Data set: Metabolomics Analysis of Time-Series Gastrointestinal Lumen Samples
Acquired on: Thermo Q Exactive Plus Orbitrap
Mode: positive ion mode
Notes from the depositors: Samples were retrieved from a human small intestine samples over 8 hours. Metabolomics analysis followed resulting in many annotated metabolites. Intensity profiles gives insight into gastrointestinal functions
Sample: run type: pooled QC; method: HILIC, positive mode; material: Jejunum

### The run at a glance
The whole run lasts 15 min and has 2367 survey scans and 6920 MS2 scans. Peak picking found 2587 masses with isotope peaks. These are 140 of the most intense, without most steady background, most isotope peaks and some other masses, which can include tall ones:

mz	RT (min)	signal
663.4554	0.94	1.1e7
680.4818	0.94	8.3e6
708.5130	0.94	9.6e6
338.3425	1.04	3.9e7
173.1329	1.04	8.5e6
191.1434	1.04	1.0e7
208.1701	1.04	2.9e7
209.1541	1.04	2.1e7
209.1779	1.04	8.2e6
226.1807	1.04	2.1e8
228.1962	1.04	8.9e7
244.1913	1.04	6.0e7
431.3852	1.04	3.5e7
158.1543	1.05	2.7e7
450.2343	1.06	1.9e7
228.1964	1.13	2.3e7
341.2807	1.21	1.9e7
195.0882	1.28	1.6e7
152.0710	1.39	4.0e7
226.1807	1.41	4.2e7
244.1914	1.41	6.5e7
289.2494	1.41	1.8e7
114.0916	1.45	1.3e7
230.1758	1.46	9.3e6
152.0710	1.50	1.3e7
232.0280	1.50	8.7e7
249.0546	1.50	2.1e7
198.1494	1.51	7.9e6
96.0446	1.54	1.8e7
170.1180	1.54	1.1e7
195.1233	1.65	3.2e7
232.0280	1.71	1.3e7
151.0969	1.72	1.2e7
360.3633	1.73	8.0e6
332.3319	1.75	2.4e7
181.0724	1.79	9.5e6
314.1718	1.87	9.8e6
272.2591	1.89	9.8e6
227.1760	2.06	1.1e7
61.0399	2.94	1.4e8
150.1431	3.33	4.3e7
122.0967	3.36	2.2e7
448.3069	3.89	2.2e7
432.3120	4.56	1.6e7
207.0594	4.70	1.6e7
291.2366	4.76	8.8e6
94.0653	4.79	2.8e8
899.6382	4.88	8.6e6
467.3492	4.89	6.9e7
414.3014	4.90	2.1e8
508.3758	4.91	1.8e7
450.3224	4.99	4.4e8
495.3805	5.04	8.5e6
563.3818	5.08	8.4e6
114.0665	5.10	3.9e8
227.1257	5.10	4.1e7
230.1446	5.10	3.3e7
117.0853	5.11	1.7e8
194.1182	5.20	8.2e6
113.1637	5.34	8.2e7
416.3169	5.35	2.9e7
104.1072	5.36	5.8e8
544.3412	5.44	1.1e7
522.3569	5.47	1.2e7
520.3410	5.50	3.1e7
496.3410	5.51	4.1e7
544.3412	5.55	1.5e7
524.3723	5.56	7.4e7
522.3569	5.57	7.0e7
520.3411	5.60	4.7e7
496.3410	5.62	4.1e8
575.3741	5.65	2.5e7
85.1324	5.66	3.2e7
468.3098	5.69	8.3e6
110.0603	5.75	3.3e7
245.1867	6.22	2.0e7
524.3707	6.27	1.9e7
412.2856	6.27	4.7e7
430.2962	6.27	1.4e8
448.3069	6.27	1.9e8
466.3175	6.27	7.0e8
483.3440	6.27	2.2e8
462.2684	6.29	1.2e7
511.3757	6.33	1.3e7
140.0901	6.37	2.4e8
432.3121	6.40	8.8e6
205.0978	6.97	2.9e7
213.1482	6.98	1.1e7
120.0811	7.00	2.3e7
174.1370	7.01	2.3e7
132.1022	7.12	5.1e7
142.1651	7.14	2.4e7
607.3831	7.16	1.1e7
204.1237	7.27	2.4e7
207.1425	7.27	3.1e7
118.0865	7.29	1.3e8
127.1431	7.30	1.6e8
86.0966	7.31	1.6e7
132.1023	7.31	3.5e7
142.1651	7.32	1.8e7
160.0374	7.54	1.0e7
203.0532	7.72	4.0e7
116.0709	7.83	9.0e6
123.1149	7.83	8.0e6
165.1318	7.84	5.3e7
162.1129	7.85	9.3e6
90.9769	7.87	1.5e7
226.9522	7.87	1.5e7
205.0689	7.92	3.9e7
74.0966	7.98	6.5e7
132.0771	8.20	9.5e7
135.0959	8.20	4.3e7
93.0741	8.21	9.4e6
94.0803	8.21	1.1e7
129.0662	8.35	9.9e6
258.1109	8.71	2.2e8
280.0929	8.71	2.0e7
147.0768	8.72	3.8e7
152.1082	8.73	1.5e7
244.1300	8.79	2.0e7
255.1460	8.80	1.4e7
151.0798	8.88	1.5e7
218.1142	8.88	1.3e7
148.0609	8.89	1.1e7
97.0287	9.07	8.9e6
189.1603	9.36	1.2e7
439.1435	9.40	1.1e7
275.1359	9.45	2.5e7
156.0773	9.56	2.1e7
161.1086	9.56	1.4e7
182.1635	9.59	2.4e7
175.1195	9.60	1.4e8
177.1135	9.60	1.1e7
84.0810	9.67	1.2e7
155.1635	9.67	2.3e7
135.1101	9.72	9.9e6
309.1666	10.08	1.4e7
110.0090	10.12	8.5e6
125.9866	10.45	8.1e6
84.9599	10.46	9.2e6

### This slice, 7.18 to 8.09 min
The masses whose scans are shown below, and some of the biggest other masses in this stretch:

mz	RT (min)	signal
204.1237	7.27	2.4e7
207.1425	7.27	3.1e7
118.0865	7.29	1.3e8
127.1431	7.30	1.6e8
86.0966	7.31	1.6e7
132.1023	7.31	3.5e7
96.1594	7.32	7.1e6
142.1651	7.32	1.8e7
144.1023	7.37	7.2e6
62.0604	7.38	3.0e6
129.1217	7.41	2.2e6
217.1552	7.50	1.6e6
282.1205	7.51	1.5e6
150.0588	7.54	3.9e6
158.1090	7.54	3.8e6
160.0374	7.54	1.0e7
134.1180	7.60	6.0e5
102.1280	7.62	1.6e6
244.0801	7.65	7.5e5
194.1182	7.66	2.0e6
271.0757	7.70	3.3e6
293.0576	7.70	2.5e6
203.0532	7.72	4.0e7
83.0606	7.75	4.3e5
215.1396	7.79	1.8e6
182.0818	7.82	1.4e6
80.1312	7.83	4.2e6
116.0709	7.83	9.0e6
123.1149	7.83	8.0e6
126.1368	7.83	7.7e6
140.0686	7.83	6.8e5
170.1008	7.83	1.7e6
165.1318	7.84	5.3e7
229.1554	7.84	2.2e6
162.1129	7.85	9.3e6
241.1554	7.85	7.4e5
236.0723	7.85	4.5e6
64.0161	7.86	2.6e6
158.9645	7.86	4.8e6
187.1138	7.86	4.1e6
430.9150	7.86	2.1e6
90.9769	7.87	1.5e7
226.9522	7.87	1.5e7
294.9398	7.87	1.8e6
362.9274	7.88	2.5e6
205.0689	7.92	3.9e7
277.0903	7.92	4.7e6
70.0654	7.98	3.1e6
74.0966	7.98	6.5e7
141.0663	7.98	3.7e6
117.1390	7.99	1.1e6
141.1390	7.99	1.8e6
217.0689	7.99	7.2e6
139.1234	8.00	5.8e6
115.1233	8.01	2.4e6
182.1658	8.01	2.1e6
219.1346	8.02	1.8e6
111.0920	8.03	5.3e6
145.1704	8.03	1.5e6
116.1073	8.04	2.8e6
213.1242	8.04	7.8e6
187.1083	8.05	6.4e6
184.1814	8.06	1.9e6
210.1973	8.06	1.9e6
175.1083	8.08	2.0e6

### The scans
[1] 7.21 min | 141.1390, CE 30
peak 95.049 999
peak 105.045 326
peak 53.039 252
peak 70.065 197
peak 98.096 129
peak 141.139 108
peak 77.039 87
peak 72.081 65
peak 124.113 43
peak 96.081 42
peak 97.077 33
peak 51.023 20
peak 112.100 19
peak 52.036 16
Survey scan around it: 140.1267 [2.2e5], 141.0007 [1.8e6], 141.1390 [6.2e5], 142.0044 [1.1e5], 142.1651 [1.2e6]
Ion C8H17N2+, likely [M+H]+ of C8H16N2; structure open. Some main peaks are unassigned, so the spectrum may be mixed. The spectrum may be mixed.

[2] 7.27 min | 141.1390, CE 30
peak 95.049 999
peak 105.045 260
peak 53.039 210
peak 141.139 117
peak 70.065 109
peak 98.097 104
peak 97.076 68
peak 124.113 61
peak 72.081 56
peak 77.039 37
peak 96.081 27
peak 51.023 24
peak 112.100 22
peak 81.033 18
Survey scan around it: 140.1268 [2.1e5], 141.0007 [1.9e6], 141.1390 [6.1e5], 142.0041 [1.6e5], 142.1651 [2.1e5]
Ion C8H17N2+, likely [M+H]+ of C8H16N2; structure open. Some main peaks are unassigned, so the spectrum may be mixed. The spectrum may be mixed.

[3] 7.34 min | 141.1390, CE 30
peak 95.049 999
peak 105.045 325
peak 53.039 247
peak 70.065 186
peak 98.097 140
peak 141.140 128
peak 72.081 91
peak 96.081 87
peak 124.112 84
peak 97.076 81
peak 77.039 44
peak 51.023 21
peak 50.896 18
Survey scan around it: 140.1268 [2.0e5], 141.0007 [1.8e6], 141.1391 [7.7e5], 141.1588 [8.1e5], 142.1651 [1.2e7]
Ion C8H17N2+, likely [M+H]+ of C8H16N2; structure open. Some main peaks are unassigned, so the spectrum may be mixed. The spectrum may be mixed.

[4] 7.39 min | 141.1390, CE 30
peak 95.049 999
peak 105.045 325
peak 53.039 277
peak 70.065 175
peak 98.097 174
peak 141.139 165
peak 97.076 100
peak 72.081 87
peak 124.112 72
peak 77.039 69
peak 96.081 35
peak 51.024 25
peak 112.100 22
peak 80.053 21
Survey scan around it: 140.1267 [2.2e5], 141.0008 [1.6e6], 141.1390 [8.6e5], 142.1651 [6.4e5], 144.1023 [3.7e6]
Ion C8H17N2+, likely [M+H]+ of C8H16N2; structure open. Some main peaks are unassigned, so the spectrum may be mixed. The spectrum may be mixed.

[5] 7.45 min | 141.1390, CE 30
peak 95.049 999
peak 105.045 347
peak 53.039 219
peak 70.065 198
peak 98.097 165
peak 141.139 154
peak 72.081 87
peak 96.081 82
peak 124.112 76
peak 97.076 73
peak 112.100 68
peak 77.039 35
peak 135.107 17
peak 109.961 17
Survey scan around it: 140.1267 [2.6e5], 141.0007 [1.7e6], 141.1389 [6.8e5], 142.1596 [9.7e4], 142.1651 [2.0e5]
Ion C8H17N2+, likely [M+H]+ of C8H16N2; structure open. Some main peaks are unassigned, so the spectrum may be mixed. The spectrum may be mixed.

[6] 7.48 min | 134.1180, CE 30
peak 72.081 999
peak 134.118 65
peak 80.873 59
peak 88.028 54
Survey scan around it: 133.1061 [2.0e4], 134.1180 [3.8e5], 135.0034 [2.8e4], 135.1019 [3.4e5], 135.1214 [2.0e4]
Ion C6H16NO2+, likely [M+H]+ of C6H15NO2; structure open. This scan alone may not settle the call.
Structure candidates for C6H15NO2 [M+H]+, most likely first: 2-(2-(Dimethylamino)ethoxy)ethanol, CN(C)CCOCCO 0.11; 2-(3-amino-2-methylpropoxy)ethanol, CC(CN)COCCO 0.03; none of these 0.86
Peaks: 134.118 C6H16NO2+ (precursor); 72.081 C4H10N+ loss of C2H6O2

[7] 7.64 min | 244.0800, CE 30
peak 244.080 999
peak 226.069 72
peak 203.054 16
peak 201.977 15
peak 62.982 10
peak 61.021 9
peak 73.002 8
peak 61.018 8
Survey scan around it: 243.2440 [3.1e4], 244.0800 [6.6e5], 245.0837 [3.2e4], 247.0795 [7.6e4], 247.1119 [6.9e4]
Ion formula probably C8H15NNaO6+.
Peaks: 244.080 C8H15NNaO6+ (precursor); 226.069 C8H13NNaO5+ loss of H2O

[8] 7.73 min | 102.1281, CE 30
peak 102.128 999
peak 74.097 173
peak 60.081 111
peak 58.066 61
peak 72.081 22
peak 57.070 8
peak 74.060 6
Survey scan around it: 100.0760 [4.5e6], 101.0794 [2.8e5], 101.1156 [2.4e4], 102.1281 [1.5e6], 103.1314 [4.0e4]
The ion is C6H16N+. Likely class: Organonitrogen compounds.
Peaks: 102.128 C6H16N+ (precursor); 74.097 C4H12N+ loss of C2H4; 72.081 C4H10N+ loss of C2H6; 60.081 C3H10N+ loss of C3H6; 58.066 C3H8N+ loss of C3H8; 57.070 C4H9+ loss of C2H7N

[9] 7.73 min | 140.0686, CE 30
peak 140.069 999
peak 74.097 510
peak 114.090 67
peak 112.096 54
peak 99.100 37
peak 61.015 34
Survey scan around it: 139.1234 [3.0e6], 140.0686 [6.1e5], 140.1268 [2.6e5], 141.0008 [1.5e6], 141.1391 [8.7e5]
Ion formula probably C5H11NNaO2+. Possibly formed in the source.

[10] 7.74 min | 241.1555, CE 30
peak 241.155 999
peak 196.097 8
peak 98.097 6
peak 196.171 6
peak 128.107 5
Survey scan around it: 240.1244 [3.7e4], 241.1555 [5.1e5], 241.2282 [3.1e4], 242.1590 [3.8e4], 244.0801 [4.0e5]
Ion formula probably C12H21N2O3+.
Peaks: 241.155 C12H21N2O3+ (precursor); 196.097 C10H14NO3+ loss of C2H7N; 128.107 C7H14NO+ loss of C5H7NO2; 98.097 C6H12N+ loss of C6H9NO3

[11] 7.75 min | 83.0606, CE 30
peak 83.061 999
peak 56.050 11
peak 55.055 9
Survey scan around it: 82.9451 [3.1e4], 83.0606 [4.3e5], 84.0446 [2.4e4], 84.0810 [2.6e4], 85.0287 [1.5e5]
Ion C4H7N2+, likely [M+H]+ of C4H6N2; structure open.
Structure candidates for C4H6N2 [M+H]+, most likely first: Fomepizole, Cc1cn[nH]c1 0.35; 4-methylimidazole, Cc1cnc[nH]1 0.05; N-methylpyrazole, Cn1cccn1 0.04; 5-methyl-1H-pyrazole, Cc1ccn[nH]1 0.03; 1-Methylimidazole, Cn1ccnc1 0.03; none of these 0.50
Peaks: 83.061 C4H7N2+ (precursor); 56.050 C3H6N+ loss of HCN

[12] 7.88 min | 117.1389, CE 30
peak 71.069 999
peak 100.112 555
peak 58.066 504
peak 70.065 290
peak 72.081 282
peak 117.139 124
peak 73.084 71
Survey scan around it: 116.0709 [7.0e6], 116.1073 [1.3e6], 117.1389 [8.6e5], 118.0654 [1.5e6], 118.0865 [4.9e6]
Ion C6H17N2+, likely [M+H]+ of C6H16N2; structure open. Likely class: Organonitrogen compounds.
Structure candidates for C6H16N2 [M+H]+, most likely first: N',N',2-trimethylpropane-1,3-diamine, CC(CN)CN(C)C 0.11; N',N'-dimethylbutane-1,4-diamine, CN(C)CCCCN 0.09; none of these 0.80
Peaks: 117.139 C6H17N2+ (precursor); 100.112 C6H14N+ loss of NH3; 72.081 C4H10N+ loss of C2H7N; 58.066 C3H8N+ loss of C3H9N

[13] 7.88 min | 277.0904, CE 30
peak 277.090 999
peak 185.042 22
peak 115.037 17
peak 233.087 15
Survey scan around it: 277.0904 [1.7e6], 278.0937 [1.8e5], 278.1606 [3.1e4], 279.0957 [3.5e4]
Tentatively OCC(O)COC1OC(CO)C(O)C(O)C1O or a related isomer (C9H18O8, [M+Na]+).
Peaks: 277.090 C9H18NaO8+ (precursor); 185.042 C6H10NaO5+ loss of C3H8O3; 115.037 C3H8NaO3+ loss of C6H10O5

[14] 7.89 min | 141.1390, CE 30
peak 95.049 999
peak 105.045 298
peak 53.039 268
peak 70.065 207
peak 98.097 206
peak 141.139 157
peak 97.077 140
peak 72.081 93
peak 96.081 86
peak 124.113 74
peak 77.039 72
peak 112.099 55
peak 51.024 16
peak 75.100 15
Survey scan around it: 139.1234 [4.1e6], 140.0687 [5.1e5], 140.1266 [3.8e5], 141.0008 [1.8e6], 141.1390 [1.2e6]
Ion C8H17N2+, likely [M+H]+ of C8H16N2; structure open. Some main peaks are unassigned, so the spectrum may be mixed. The spectrum may be mixed.

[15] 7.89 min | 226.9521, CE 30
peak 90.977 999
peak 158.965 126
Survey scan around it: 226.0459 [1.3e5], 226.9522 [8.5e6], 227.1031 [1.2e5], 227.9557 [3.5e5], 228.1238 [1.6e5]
Likely salt cluster ion.

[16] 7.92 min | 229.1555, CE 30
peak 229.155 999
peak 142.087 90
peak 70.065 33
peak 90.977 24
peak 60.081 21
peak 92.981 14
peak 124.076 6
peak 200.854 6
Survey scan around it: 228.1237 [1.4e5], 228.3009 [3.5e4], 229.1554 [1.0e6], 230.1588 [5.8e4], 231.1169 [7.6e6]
[M]+ of C11H21N2O3; best candidate, uncertain: Tmap, CC(C(=O)N1CCCC1C(=O)[O-])[N+](C)(C)C. Likely class: Carboxylic acids and derivatives.
Structure candidates for C11H20N2O3 [M]+, most likely first: Tmap, CC(C(=O)N1CCCC1C(=O)[O-])[N+](C)(C)C 0.67; none of these 0.33
Peaks: 229.155 C11H21N2O3+ (precursor); 142.087 C7H12NO2+ loss of C4H9NO; 124.076 C7H10NO+ loss of C4H11NO2; 70.065 C4H8N+ loss of C7H13NO3; 60.081 C3H10N+ loss of C8H11NO3

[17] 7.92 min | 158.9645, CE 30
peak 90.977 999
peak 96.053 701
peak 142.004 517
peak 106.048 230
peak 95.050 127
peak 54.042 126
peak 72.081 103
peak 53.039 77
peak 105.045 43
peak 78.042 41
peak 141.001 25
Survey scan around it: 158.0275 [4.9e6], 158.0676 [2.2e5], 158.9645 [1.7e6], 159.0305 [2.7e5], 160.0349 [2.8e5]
Unknown.

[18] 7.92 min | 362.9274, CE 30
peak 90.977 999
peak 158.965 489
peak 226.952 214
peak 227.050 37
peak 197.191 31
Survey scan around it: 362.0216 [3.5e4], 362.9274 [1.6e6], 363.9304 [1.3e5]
Likely salt cluster ion.

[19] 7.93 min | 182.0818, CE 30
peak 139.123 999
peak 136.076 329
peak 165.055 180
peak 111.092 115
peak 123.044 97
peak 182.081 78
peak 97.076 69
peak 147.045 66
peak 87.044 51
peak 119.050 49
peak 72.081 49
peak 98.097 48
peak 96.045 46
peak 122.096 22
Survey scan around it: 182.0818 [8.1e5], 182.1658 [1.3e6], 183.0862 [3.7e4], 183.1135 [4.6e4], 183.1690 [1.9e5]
The ion is C9H12NO3+. Some main peaks are unassigned, so the spectrum may be mixed. The spectrum may be mixed.

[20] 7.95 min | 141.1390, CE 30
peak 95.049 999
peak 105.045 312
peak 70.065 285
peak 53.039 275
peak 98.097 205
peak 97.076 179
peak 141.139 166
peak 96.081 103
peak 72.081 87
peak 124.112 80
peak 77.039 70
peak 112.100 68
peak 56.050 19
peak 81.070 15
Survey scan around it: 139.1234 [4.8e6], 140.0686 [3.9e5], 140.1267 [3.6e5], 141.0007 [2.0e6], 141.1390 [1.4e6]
Ion C8H17N2+, likely [M+H]+ of C8H16N2; structure open. The spectrum may be mixed.

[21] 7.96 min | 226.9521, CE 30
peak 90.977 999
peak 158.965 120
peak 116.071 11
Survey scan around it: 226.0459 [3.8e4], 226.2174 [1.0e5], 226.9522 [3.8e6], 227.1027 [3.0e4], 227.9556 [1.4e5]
Likely salt cluster ion.

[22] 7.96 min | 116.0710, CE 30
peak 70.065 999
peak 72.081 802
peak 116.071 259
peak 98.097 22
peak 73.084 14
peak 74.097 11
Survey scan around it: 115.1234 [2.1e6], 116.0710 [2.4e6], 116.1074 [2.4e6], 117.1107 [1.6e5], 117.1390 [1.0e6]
Likely Proline, O=C(O)C1CCCN1 or a close isomer (C5H9NO2, [M+H]+). The spectrum may be mixed.
Structure candidates for C5H9NO2 [M+H]+, most likely first: Proline, O=C(O)C1CCCN1 0.42; none of these 0.58
Peaks: 116.071 C5H10NO2+ (precursor); 72.081 C4H10N+ loss of CO2; 70.065 C4H8N+ loss of CH2O2

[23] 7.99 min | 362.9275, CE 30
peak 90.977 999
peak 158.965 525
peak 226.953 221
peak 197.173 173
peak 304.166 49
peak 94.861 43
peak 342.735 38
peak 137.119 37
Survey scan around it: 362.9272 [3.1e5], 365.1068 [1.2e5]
Likely salt cluster ion.

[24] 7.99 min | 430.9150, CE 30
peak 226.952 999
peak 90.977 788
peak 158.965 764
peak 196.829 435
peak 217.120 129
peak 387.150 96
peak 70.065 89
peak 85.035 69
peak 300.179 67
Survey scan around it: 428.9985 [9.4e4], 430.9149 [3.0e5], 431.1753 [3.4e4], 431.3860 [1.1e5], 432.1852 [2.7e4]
Likely salt cluster ion.

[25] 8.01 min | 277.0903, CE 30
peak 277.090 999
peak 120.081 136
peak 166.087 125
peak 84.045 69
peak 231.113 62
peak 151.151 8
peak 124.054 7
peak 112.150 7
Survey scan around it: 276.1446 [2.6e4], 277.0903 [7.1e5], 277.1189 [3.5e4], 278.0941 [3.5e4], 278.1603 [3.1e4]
Low-mass fragments fit 84.045 C4H6NO+. Possible markers: 84.045 (glutamate or glutamine fragment).

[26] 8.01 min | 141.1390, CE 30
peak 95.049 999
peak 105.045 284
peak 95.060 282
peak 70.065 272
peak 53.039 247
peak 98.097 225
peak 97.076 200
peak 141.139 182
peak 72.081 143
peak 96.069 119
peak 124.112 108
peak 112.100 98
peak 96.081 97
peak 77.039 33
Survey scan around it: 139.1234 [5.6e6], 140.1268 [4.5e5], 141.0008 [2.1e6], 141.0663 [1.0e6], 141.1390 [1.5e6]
Ion C8H17N2+, likely [M+H]+ of C8H16N2; structure open. The spectrum may be mixed.

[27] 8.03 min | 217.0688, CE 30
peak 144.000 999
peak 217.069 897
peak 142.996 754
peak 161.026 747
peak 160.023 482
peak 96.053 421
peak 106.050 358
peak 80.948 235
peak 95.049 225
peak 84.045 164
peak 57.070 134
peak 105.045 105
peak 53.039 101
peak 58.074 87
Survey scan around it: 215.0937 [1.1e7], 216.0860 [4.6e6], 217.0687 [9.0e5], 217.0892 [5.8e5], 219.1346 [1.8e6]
Low-mass fragments fit 105.045 C6H5N2+, 84.045 C4H6NO+, 57.070 C4H9+, 53.039 C4H5+. Possible markers: 84.045 (glutamate or glutamine fragment).

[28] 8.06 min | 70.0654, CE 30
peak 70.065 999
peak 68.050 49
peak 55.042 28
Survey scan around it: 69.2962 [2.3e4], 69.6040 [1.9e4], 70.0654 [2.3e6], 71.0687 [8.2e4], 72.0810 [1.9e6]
The ion is C4H8N+.

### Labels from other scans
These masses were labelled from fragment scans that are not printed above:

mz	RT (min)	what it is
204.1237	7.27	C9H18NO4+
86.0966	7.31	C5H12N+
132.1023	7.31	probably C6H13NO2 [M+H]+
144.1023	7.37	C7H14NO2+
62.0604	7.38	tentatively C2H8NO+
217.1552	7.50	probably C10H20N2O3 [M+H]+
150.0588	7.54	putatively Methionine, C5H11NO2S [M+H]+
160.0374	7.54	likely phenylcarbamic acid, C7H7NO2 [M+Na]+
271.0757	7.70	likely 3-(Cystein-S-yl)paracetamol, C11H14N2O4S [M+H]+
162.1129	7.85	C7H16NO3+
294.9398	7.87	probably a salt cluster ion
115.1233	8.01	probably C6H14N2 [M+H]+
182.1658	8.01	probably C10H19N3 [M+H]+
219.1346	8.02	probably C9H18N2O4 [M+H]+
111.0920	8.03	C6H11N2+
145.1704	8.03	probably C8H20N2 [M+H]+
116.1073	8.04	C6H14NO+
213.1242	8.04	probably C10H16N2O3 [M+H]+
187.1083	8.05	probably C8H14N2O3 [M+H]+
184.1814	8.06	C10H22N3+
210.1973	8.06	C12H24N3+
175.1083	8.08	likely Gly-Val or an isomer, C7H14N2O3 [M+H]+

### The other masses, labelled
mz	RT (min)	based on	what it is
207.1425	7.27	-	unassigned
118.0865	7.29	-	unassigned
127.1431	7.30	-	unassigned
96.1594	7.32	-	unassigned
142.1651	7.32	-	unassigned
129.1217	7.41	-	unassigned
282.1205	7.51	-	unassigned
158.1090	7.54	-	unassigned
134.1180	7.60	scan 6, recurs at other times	probably C6H15NO2 [M+H]+ (perhaps background, or a peak's tail)
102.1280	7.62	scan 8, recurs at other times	C6H16N+ (perhaps background, or a peak's tail)
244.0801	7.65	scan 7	tentatively C8H15NNaO6+
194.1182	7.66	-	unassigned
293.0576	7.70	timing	probably [M+Na]+ of the molecule that gives 271.0757 (likely 3-(Cystein-S-yl)paracetamol)
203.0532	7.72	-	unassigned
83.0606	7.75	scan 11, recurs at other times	probably C4H6N2 [M+H]+ (perhaps background, or a peak's tail)
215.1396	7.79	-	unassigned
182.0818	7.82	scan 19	probably C9H12NO3+ (the spectrum may be mixed)
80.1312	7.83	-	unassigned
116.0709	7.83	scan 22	likely Proline or an isomer, C5H9NO2 [M+H]+ (the spectrum may be mixed)
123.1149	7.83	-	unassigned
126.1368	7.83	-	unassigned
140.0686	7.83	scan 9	tentatively C5H11NNaO2+
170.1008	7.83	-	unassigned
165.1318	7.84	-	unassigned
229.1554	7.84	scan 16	tentatively Tmap, C11H21N2O3 [M]+
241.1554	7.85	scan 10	tentatively C12H21N2O3+
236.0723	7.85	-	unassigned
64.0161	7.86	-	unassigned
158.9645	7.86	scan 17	unassigned
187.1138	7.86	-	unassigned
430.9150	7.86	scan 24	probably a salt cluster ion
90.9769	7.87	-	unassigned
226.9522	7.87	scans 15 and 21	probably a salt cluster ion
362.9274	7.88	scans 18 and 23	probably a salt cluster ion
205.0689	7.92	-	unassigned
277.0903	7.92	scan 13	tentatively OCC(O)COC1OC(CO)C(O)C(O)C1O or an isomer, C9H18O8 [M+Na]+
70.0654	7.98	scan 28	probably C4H8N+
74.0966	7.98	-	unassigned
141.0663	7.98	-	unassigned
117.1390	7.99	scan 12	probably C6H16N2 [M+H]+
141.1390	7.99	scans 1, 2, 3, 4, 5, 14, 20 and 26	probably C8H16N2 [M+H]+ (the spectrum may be mixed)
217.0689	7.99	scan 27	unassigned
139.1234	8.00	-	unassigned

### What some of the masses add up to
- At 7.70 min, 2 masses probably come from one molecule, likely 3-(Cystein-S-yl)paracetamol (C11H14N2O4S): 271.0757 [M+H]+ and 293.0576 [M+Na]+.